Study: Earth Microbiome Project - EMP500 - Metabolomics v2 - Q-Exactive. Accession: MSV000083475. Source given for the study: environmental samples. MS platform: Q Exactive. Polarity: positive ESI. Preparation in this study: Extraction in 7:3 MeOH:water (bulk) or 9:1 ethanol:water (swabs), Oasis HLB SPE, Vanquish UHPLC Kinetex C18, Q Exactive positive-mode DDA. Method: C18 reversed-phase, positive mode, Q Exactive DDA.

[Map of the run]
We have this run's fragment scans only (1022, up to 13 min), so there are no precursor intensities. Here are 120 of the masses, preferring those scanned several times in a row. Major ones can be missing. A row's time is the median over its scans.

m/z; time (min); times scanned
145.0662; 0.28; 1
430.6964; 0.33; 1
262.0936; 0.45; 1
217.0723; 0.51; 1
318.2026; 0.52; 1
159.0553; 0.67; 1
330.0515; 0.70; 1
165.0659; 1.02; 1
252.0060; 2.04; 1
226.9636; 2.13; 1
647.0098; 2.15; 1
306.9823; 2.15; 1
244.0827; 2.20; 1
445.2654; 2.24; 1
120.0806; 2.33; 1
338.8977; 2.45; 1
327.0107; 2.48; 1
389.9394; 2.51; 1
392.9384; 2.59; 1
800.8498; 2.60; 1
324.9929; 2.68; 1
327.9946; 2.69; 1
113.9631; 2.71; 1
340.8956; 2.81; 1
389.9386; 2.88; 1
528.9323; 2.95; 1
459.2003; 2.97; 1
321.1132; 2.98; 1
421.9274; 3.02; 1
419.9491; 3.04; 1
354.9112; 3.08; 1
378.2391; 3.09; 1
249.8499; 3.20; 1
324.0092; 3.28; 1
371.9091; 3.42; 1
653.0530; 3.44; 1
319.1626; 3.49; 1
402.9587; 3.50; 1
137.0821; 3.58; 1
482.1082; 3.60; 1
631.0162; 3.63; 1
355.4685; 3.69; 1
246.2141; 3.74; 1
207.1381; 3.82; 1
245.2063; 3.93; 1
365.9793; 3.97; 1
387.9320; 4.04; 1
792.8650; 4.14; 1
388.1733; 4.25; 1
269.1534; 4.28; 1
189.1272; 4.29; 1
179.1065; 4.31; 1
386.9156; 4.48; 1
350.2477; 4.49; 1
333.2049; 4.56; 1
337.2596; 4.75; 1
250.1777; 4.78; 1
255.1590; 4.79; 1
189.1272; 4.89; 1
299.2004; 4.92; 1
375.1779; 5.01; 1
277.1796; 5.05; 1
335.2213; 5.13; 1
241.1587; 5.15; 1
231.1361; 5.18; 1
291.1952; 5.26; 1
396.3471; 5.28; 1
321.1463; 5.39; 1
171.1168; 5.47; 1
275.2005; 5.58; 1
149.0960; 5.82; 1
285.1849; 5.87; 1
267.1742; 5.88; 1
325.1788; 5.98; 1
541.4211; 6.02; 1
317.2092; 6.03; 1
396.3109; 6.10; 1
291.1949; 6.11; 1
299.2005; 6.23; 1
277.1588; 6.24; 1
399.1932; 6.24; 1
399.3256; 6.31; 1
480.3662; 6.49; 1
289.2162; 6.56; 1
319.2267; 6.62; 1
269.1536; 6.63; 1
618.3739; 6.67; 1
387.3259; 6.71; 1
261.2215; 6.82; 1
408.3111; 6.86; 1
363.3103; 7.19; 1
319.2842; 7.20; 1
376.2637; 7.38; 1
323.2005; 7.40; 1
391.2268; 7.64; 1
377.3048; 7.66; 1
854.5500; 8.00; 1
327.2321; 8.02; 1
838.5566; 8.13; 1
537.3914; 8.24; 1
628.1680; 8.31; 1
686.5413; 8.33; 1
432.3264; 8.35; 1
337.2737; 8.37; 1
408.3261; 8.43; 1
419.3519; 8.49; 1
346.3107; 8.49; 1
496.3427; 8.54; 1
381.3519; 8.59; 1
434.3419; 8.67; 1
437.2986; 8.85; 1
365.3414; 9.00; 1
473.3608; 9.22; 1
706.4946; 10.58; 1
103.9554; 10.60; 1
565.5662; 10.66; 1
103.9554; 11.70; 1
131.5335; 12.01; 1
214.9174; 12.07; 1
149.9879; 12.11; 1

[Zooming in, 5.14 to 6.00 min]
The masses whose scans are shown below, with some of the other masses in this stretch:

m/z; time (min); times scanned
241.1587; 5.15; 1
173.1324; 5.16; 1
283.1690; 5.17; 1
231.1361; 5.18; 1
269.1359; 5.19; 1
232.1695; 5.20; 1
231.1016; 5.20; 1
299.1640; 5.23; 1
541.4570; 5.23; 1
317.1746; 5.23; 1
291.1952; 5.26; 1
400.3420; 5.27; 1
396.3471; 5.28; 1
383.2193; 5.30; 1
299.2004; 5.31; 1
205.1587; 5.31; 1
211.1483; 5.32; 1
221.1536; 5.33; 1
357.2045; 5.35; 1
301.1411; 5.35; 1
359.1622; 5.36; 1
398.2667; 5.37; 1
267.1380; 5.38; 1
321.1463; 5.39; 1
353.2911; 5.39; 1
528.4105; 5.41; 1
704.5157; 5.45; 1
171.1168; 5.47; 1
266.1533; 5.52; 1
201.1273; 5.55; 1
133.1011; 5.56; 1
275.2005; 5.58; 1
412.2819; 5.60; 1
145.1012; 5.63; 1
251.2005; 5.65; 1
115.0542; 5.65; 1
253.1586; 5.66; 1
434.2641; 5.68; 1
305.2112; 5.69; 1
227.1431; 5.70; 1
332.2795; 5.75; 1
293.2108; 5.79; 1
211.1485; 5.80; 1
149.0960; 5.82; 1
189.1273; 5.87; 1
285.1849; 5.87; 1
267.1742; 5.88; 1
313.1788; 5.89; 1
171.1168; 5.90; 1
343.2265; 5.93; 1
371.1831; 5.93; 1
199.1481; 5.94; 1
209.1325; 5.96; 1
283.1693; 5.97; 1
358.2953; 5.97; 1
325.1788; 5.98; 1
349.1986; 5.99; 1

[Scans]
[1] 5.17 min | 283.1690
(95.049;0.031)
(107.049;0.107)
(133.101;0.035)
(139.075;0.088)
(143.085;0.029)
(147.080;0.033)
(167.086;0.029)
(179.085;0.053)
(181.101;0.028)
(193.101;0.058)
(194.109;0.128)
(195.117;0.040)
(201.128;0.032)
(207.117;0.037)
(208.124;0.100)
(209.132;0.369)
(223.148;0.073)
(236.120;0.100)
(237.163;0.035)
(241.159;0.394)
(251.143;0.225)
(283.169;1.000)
The ion is C19H23O2+.
Peak formulas, by exact mass:
- 95.049 = C6H7O+
- 107.049 = C7H7O+
- 133.101 = C10H13+
- 139.075 = C8H11O2+
- 143.085 = C11H11+
- 147.080 = C10H11O+
- 167.086 = C13H11+
- 179.085 = C14H11+
- 181.101 = C14H13+
- 193.101 = C15H13+ (C4H10O2 lost)
- 194.109 = C15H14+•
- 195.117 = C15H15+ (C4H8O2 lost)
- 201.128 = C14H17O+ (C5H6O lost)
- 207.117 = C16H15+ (C3H8O2 lost)
- 208.124 = C16H16+•
- 209.132 = C16H17+ (C3H6O2 lost)
- 223.148 = C17H19+ (C2H4O2 lost)
- 236.120 = C17H16O+•
- 237.163 = C18H21+ (CH2O2 lost)
- 241.159 = C17H21O+ (C2H2O lost)
- 251.143 = C18H19O+ (CH4O lost)
- 283.169 = precursor

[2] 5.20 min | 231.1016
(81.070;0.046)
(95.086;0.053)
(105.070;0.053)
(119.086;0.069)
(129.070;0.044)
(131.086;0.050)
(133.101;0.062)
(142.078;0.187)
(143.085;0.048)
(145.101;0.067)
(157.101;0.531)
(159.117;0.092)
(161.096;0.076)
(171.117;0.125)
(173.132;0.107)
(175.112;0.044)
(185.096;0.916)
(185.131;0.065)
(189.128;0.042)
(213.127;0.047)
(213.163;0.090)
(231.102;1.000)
The ion is C14H15O3+.
Peak formulas, by exact mass:
- 81.070 = C6H9+
- 95.086 = C7H11+
- 105.070 = C8H9+
- 119.086 = C9H11+
- 129.070 = C10H9+
- 131.086 = C10H11+
- 133.101 = C10H13+ (C4H2O3 lost)
- 142.078 = C11H10+•
- 143.085 = C11H11+ (C3H4O3 lost)
- 145.101 = C11H13+ (C3H2O3 lost)
- 157.101 = C12H13+ (C2H2O3 lost)
- 159.117 = C12H15+ (C2O3 lost)
- 161.096 = C11H13O+ (C3H2O2 lost)
- 175.112 = C12H15O+ (C2O2 lost)
- 185.096 = C13H13O+ (CH2O2 lost)
- 231.102 = precursor

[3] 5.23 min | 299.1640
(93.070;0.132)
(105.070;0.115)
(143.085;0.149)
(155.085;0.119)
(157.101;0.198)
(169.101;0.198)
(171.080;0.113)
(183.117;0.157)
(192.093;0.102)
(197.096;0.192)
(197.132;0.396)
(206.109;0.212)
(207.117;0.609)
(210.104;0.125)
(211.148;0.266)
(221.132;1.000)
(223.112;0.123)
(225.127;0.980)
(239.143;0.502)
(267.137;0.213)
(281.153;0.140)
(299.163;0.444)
The ion is C19H23O3+.
Peak formulas, by exact mass:
- 93.070 = C7H9+
- 105.070 = C8H9+
- 143.085 = C11H11+
- 155.085 = C12H11+
- 157.101 = C12H13+
- 169.101 = C13H13+
- 171.080 = C12H11O+
- 183.117 = C14H15+
- 192.093 = C15H12+•
- 197.096 = C14H13O+
- 197.132 = C15H17+
- 206.109 = C16H14+•
- 207.117 = C16H15+ (C3H8O3 lost)
- 210.104 = C15H14O+•
- 211.148 = C16H19+ (C3H4O3 lost)
- 221.132 = C17H17+ (C2H6O3 lost)
- 223.112 = C16H15O+ (C3H8O2 lost)
- 225.127 = C16H17O+ (C3H6O2 lost)
- 239.143 = C17H19O+ (C2H4O2 lost)
- 267.137 = C18H19O2+ (CH4O lost)
- 281.153 = C19H21O2+ (H2O lost)
- 299.163 = precursor

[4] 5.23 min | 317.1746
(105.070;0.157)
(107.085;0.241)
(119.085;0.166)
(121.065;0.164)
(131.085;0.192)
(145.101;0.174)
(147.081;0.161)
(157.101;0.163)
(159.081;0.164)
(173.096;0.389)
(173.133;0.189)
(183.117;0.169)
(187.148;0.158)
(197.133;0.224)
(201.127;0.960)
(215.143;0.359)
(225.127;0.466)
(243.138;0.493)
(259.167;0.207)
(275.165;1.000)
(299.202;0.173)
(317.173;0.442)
The ion is C19H25O4+.
Peak formulas, by exact mass:
- 105.070 = C8H9+
- 107.085 = C8H11+
- 119.085 = C9H11+
- 121.065 = C8H9O+
- 131.085 = C10H11+
- 145.101 = C11H13+
- 147.081 = C10H11O+
- 157.101 = C12H13+
- 159.081 = C11H11O+
- 173.096 = C12H13O+
- 173.133 = C13H17+
- 183.117 = C14H15+
- 187.148 = C14H19+
- 197.133 = C15H17+
- 201.127 = C14H17O+
- 215.143 = C15H19O+
- 225.127 = C16H17O+ (C3H8O3 lost)
- 243.138 = C16H19O2+ (C3H6O2 lost)
- 275.165 = C17H23O3+ (C2H2O lost)
- 317.173 = precursor

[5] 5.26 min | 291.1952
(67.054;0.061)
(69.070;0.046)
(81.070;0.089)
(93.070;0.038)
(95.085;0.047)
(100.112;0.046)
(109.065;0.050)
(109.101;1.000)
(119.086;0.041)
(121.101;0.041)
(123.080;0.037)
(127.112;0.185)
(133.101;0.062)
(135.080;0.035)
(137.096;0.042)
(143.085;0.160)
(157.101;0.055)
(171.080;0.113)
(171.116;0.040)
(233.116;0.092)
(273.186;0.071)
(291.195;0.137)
The ion is C18H27O3+.
Peak formulas, by exact mass:
- 67.054 = C5H7+
- 69.070 = C5H9+
- 81.070 = C6H9+
- 95.085 = C7H11+
- 109.065 = C7H9O+
- 109.101 = C8H13+
- 119.086 = C9H11+
- 121.101 = C9H13+
- 127.112 = C8H15O+
- 133.101 = C10H13+
- 137.096 = C9H13O+
- 143.085 = C11H11+
- 157.101 = C12H13+
- 233.116 = C14H17O3+ (C4H10 lost)
- 273.186 = C18H25O2+ (H2O lost)
- 291.195 = precursor

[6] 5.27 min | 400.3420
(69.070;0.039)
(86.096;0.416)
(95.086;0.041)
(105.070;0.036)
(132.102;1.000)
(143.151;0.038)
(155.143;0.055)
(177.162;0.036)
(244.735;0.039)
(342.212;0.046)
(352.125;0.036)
The ion is C23H46NO4+. Likely class: Carboxylic acids and derivatives.
Peak formulas, by exact mass:
- 86.096 = C5H12N+
- 95.086 = C7H11+
- 132.102 = C6H14NO2+
- 155.143 = C10H19O+

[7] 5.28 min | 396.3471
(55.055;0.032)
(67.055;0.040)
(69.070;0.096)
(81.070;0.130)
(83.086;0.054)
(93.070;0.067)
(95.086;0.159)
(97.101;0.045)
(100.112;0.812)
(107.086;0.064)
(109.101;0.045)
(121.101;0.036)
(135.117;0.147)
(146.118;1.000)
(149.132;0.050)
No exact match. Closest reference: FA 17:1 amide of leucine ([M+H]+ 382.3316), shifted by +14.0157 (+CH2). Formula C24H45NO3, [M+H]+. Suggests one more CH2 (methylated form or homolog).
Peak formulas, by exact mass:
- 55.055 = C4H7+
- 67.055 = C5H7+
- 69.070 = C5H9+
- 81.070 = C6H9+
- 83.086 = C6H11+
- 93.070 = C7H9+
- 95.086 = C7H11+
- 97.101 = C7H13+
- 100.112 = C6H14N+
- 107.086 = C8H11+
- 109.101 = C8H13+
- 121.101 = C9H13+
- 135.117 = C10H15+
- 146.118 = C7H16NO2+
- 149.132 = C11H17+

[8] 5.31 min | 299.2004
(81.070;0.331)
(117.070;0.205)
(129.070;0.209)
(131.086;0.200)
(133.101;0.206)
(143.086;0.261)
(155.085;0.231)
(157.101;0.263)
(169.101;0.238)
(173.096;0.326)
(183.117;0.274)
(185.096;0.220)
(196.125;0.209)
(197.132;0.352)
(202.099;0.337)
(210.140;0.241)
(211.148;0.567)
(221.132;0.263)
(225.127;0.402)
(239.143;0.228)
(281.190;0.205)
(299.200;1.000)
The ion is C20H27O2+.
Peak formulas, by exact mass:
- 81.070 = C6H9+
- 117.070 = C9H9+
- 129.070 = C10H9+
- 131.086 = C10H11+
- 133.101 = C10H13+
- 143.086 = C11H11+
- 155.085 = C12H11+
- 157.101 = C12H13+
- 169.101 = C13H13+
- 173.096 = C12H13O+
- 183.117 = C14H15+
- 185.096 = C13H13O+
- 196.125 = C15H16+•
- 197.132 = C15H17+
- 202.099 = C13H14O2+•
- 210.140 = C16H18+•
- 211.148 = C16H19+ (C4H8O2 lost)
- 221.132 = C17H17+
- 225.127 = C16H17O+ (C4H10O lost)
- 239.143 = C17H19O+ (C3H8O lost)
- 281.190 = C20H25O+ (H2O lost)
- 299.200 = precursor

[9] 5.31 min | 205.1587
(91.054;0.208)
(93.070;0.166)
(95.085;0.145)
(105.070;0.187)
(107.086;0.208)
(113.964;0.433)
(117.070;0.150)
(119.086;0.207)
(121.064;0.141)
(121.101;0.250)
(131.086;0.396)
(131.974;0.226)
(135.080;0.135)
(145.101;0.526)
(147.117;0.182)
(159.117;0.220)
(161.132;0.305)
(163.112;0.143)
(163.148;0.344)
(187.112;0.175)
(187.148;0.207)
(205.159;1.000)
The ion is C14H21O+.
Peak formulas, by exact mass:
- 91.054 = C7H7+
- 93.070 = C7H9+
- 95.085 = C7H11+
- 105.070 = C8H9+
- 107.086 = C8H11+ (C6H10O lost)
- 117.070 = C9H9+ (C5H12O lost)
- 119.086 = C9H11+ (C5H10O lost)
- 121.064 = C8H9O+ (C6H12 lost)
- 121.101 = C9H13+ (C5H8O lost)
- 131.086 = C10H11+ (C4H10O lost)
- 135.080 = C9H11O+ (C5H10 lost)
- 145.101 = C11H13+ (C3H8O lost)
- 147.117 = C11H15+ (C3H6O lost)
- 159.117 = C12H15+ (C2H6O lost)
- 161.132 = C12H17+ (C2H4O lost)
- 163.112 = C11H15O+ (C3H6 lost)
- 163.148 = C12H19+ (C2H2O lost)
- 187.148 = C14H19+ (H2O lost)
- 205.159 = precursor

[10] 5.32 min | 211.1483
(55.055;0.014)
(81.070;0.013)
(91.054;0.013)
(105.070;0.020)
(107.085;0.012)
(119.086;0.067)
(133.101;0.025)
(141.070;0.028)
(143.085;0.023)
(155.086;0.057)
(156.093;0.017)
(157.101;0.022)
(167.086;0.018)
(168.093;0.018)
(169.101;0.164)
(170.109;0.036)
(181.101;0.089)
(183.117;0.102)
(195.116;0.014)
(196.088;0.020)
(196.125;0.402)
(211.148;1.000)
The ion is C16H19+.
Peak formulas, by exact mass:
- 105.070 = C8H9+
- 119.086 = C9H11+ (C7H8 lost)
- 133.101 = C10H13+ (C6H6 lost)
- 141.070 = C11H9+ (C5H10 lost)
- 143.085 = C11H11+ (C5H8 lost)
- 155.086 = C12H11+ (C4H8 lost)
- 157.101 = C12H13+ (C4H6 lost)
- 167.086 = C13H11+ (C3H8 lost)
- 169.101 = C13H13+ (C3H6 lost)
- 181.101 = C14H13+ (C2H6 lost)
- 183.117 = C14H15+ (C2H4 lost)
- 196.125 = C15H16+•
- 211.148 = precursor

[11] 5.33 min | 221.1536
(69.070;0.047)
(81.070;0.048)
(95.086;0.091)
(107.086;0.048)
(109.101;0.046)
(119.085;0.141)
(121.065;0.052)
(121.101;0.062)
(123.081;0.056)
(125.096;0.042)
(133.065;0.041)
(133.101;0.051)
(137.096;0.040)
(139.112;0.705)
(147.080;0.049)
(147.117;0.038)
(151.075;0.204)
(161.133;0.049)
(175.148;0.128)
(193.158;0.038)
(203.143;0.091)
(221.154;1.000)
The ion is C14H21O2+.
Peak formulas, by exact mass:
- 69.070 = C5H9+
- 81.070 = C6H9+
- 95.086 = C7H11+
- 107.086 = C8H11+
- 109.101 = C8H13+
- 119.085 = C9H11+
- 121.065 = C8H9O+
- 121.101 = C9H13+
- 123.081 = C8H11O+ (C6H10O lost)
- 125.096 = C8H13O+ (C6H8O lost)
- 133.065 = C9H9O+ (C5H12O lost)
- 133.101 = C10H13+ (C4H8O2 lost)
- 137.096 = C9H13O+ (C5H8O lost)
- 139.112 = C9H15O+ (C5H6O lost)
- 147.080 = C10H11O+ (C4H10O lost)
- 147.117 = C11H15+ (C3H6O2 lost)
- 151.075 = C9H11O2+ (C5H10 lost)
- 161.133 = C12H17+ (C2H4O2 lost)
- 175.148 = C13H19+ (CH2O2 lost)
- 193.158 = C13H21O+ (CO lost)
- 203.143 = C14H19O+ (H2O lost)
- 221.154 = precursor

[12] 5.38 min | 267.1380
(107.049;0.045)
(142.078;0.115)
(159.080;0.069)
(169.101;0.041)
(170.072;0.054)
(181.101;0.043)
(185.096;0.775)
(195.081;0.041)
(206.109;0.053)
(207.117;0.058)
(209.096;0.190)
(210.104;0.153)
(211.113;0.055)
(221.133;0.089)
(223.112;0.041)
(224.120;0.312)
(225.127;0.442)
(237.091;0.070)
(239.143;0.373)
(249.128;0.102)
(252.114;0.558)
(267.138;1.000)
The ion is C18H19O2+.
Peak formulas, by exact mass:
- 107.049 = C7H7O+
- 142.078 = C11H10+•
- 159.080 = C11H11O+
- 169.101 = C13H13+ (C5H6O2 lost)
- 181.101 = C14H13+ (C4H6O2 lost)
- 185.096 = C13H13O+ (C5H6O lost)
- 195.081 = C14H11O+ (C4H8O lost)
- 207.117 = C16H15+ (C2H4O2 lost)
- 209.096 = C15H13O+ (C3H6O lost)
- 210.104 = C15H14O+•
- 211.113 = C15H15O+ (C3H4O lost)
- 221.133 = C17H17+ (CH2O2 lost)
- 223.112 = C16H15O+ (C2H4O lost)
- 224.120 = C16H16O+•
- 225.127 = C16H17O+ (C2H2O lost)
- 237.091 = C16H13O2+ (C2H6 lost)
- 239.143 = C17H19O+ (CO lost)
- 249.128 = C18H17O+ (H2O lost)
- 252.114 = C17H16O2+•
- 267.138 = precursor

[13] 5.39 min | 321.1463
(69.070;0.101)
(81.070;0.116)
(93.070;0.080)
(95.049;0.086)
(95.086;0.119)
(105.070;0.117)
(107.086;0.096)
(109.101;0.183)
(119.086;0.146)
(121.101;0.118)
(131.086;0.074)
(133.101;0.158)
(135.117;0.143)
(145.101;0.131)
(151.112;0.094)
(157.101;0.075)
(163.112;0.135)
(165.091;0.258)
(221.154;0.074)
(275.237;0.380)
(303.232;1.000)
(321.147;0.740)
Ion formula probably C16H26KO4+. This ion alone may not settle the call.
Peak formulas, by exact mass:
- 69.070 = C5H9+
- 81.070 = C6H9+
- 93.070 = C7H9+
- 95.049 = C6H7O+
- 95.086 = C7H11+
- 105.070 = C8H9+
- 107.086 = C8H11+
- 109.101 = C8H13+
- 119.086 = C9H11+
- 121.101 = C9H13+
- 131.086 = C10H11+
- 133.101 = C10H13+
- 135.117 = C10H15+
- 145.101 = C11H13+
- 151.112 = C10H15O+
- 157.101 = C12H13+
- 163.112 = C11H15O+
- 165.091 = C10H13O2+
- 221.154 = C14H21O2+ (C2H5KO2 lost)
- 321.147 = precursor

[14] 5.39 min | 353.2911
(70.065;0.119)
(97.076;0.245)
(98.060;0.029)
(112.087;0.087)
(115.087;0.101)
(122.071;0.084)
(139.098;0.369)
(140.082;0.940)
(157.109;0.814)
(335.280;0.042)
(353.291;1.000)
Ion formula probably C19H37N4O2+.
Peak formulas, by exact mass:
- 70.065 = C4H8N+
- 97.076 = C5H9N2+
- 112.087 = C5H10N3+
- 115.087 = C5H11N2O+
- 122.071 = C6H8N3+
- 139.098 = C6H11N4+
- 140.082 = C6H10N3O+
- 157.109 = C6H13N4O+
- 335.280 = C19H35N4O+ (H2O lost)
- 353.291 = precursor

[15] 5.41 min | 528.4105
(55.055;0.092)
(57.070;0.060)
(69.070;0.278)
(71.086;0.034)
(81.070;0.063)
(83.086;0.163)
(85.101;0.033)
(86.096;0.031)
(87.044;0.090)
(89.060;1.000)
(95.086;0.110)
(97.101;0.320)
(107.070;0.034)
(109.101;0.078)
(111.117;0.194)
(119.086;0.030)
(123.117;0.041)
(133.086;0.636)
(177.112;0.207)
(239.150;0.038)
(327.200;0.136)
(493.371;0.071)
Ion C26H58NO9+, likely [M+NH4]+ of C26H54O9; structure open.
Peak formulas, by exact mass:
- 55.055 = C4H7+
- 57.070 = C4H9+
- 69.070 = C5H9+
- 81.070 = C6H9+
- 83.086 = C6H11+
- 87.044 = C4H7O2+
- 89.060 = C4H9O2+
- 95.086 = C7H11+
- 97.101 = C7H13+
- 109.101 = C8H13+
- 111.117 = C8H15+
- 123.117 = C9H15+
- 133.086 = C6H13O3+
- 177.112 = C8H17O4+
Structure candidates for C26H54O9 [M+NH4]+, most likely first:
- CCCCCCCCCCC(O)COCCOCCOCCOCCOCCOCCOCCO 15%
- OCCCCCCCCCCCCOCCOCCOCCOCCOCCOCCOCCO (in silico) 5%
- CCCCCCCCCCCC(O)OCCOCCOCCOCCOCCOCCOCCO (in silico) 3%
- none of these 77%

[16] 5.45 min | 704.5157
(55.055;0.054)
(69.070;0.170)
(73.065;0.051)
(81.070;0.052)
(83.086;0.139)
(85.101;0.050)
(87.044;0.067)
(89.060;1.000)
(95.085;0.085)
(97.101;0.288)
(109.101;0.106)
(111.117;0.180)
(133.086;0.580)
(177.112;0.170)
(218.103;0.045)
Ion C34H74NO13+, likely [M+NH4]+ of C34H70O13; structure open.
Peak formulas, by exact mass:
- 55.055 = C4H7+
- 69.070 = C5H9+
- 73.065 = C4H9O+
- 81.070 = C6H9+
- 83.086 = C6H11+
- 85.101 = C6H13+
- 87.044 = C4H7O2+
- 89.060 = C4H9O2+
- 95.085 = C7H11+
- 97.101 = C7H13+
- 109.101 = C8H13+
- 111.117 = C8H15+
- 133.086 = C6H13O3+
- 177.112 = C8H17O4+
- 218.103 = C9H16NO5+
Structure candidates for C34H70O13 [M+NH4]+, most likely first:
- CCCCCCCCCCC(O)COCCOCCOCCOCCOCCOCCOCCOCCOCCOCCOCCO 8%
- OCCCCCCCCCCCCOCCOCCOCCOCCOCCOCCOCCOCCOCCOCCOCCO (in silico) 6%
- none of these 86%

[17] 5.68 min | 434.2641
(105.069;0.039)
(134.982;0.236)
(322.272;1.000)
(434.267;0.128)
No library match. Formula candidates: C19H42NNaO6P+ 0.42.

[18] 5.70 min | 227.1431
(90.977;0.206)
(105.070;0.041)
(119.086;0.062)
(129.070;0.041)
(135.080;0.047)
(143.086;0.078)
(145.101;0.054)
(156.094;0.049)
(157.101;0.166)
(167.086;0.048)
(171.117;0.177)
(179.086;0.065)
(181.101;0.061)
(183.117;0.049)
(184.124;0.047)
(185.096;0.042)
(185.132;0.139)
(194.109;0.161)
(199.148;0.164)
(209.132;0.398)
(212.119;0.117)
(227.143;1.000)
The ion is C16H19O+.
Peak formulas, by exact mass:
- 105.070 = C8H9+
- 119.086 = C9H11+
- 129.070 = C10H9+ (C6H10O lost)
- 135.080 = C9H11O+ (C7H8 lost)
- 143.086 = C11H11+ (C5H8O lost)
- 145.101 = C11H13+ (C5H6O lost)
- 156.094 = C12H12+•
- 157.101 = C12H13+ (C4H6O lost)
- 167.086 = C13H11+ (C3H8O lost)
- 171.117 = C13H15+ (C3H4O lost)
- 179.086 = C14H11+
- 181.101 = C14H13+ (C2H6O lost)
- 183.117 = C14H15+ (C2H4O lost)
- 184.124 = C14H16+•
- 185.096 = C13H13O+ (C3H6 lost)
- 185.132 = C14H17+ (C2H2O lost)
- 194.109 = C15H14+•
- 199.148 = C15H19+ (CO lost)
- 209.132 = C16H17+ (H2O lost)
- 212.119 = C15H16O+•
- 227.143 = precursor

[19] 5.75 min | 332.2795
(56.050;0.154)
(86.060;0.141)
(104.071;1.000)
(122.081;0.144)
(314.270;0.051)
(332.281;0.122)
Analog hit: GABA-C14:0 | CCCCCCCCCCCCCC(=O)NCCCC(=O)O | [M+H]+ | delta +18.0106 | +H2O. That gives C18H38NO4+. Treat the relationship as a lead only.
Peak formulas, by exact mass:
- 86.060 = C4H8NO+
- 104.071 = C4H10NO2+
- 122.081 = C4H12NO3+
- 332.281 = precursor

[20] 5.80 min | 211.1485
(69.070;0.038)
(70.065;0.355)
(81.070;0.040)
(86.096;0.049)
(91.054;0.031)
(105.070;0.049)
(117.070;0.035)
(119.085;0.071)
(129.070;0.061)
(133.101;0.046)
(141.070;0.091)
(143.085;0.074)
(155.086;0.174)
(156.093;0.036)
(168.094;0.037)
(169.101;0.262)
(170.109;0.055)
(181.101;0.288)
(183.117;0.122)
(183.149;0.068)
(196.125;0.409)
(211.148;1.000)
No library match. No confident formula. Precursor loses C2H4 to 183.117, C3H6 to 169.101, C4H8 to 155.086, C5H8 to 143.085. Small ions: 169.101 C13H13+, 155.086 C12H11+, 143.085 C11H11+, 141.070 C11H9+, 133.101 C10H13+, 129.070 C10H9+, 119.085 C9H11+, 117.070 C9H9+, 105.070 C8H9+, 91.054 C7H7+, 81.070 C6H9+.

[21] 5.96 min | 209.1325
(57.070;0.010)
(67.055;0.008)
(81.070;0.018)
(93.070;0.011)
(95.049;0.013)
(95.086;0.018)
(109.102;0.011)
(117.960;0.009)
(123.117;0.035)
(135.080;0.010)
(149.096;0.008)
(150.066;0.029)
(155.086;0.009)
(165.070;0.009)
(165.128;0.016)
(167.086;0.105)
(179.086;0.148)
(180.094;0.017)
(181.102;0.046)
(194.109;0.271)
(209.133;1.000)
The ion is C16H17+.
Peak formulas, by exact mass:
- 81.070 = C6H9+
- 93.070 = C7H9+
- 95.086 = C7H11+
- 167.086 = C13H11+ (C3H6 lost)
- 179.086 = C14H11+ (C2H6 lost)
- 181.102 = C14H13+ (C2H4 lost)
- 194.109 = C15H14+•
- 209.133 = precursor

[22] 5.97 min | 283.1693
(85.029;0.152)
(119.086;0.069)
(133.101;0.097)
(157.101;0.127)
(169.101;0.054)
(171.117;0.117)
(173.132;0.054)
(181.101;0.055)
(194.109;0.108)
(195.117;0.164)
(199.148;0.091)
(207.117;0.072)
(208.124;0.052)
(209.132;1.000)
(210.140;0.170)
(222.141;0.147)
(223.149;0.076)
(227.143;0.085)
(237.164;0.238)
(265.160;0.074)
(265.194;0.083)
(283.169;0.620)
The ion is C19H23O2+.
Peak formulas, by exact mass:
- 85.029 = C4H5O2+
- 119.086 = C9H11+
- 133.101 = C10H13+
- 157.101 = C12H13+
- 169.101 = C13H13+
- 171.117 = C13H15+
- 173.132 = C13H17+
- 181.101 = C14H13+
- 194.109 = C15H14+•
- 195.117 = C15H15+ (C4H8O2 lost)
- 199.148 = C15H19+ (C4H4O2 lost)
- 207.117 = C16H15+ (C3H8O2 lost)
- 209.132 = C16H17+ (C3H6O2 lost)
- 210.140 = C16H18+•
- 222.141 = C17H18+•
- 223.149 = C17H19+ (C2H4O2 lost)
- 227.143 = C16H19O+ (C3H4O lost)
- 237.164 = C18H21+ (CH2O2 lost)
- 283.169 = precursor

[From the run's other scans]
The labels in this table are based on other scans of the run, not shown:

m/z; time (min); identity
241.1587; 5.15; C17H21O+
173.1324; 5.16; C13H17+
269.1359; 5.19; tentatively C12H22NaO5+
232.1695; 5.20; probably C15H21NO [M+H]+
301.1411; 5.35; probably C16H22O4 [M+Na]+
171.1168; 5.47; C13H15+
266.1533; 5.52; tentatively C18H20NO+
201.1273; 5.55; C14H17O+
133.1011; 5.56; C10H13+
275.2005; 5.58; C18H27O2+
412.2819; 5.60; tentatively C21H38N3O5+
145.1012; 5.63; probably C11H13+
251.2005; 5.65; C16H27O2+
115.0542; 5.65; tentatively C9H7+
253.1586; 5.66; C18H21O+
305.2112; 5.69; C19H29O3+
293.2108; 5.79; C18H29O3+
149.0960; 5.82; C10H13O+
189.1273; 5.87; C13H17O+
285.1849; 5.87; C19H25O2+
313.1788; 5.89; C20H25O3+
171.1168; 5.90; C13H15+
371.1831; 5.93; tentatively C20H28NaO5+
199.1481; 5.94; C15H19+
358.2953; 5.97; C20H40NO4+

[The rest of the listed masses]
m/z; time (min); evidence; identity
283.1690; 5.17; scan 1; C19H23O2+
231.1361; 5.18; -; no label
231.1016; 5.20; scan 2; C14H15O3+
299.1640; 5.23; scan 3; C19H23O3+
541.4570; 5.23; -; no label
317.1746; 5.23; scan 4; C19H25O4+
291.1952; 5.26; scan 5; C18H27O3+
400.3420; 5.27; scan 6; C23H46NO4+
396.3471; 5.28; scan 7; probably C24H45NO3 [M+H]+
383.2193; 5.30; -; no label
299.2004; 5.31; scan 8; C20H27O2+
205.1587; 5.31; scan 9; C14H21O+
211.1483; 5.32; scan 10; C16H19+
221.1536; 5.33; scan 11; C14H21O2+
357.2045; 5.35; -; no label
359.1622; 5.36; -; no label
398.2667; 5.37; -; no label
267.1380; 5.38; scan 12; C18H19O2+
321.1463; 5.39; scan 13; tentatively C16H26KO4+
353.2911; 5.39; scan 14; tentatively C19H37N4O2+
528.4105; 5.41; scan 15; probably C26H54O9 [M+NH4]+, in a PEG-type series, so probably a contaminant
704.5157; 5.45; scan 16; probably C34H70O13 [M+NH4]+, in a PEG-type series, so probably a contaminant
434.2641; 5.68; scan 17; no label
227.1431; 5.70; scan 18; C16H19O+
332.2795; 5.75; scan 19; C18H38NO4+
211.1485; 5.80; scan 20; no label
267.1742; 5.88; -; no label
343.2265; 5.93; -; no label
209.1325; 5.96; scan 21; C16H17+
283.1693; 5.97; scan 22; C19H23O2+
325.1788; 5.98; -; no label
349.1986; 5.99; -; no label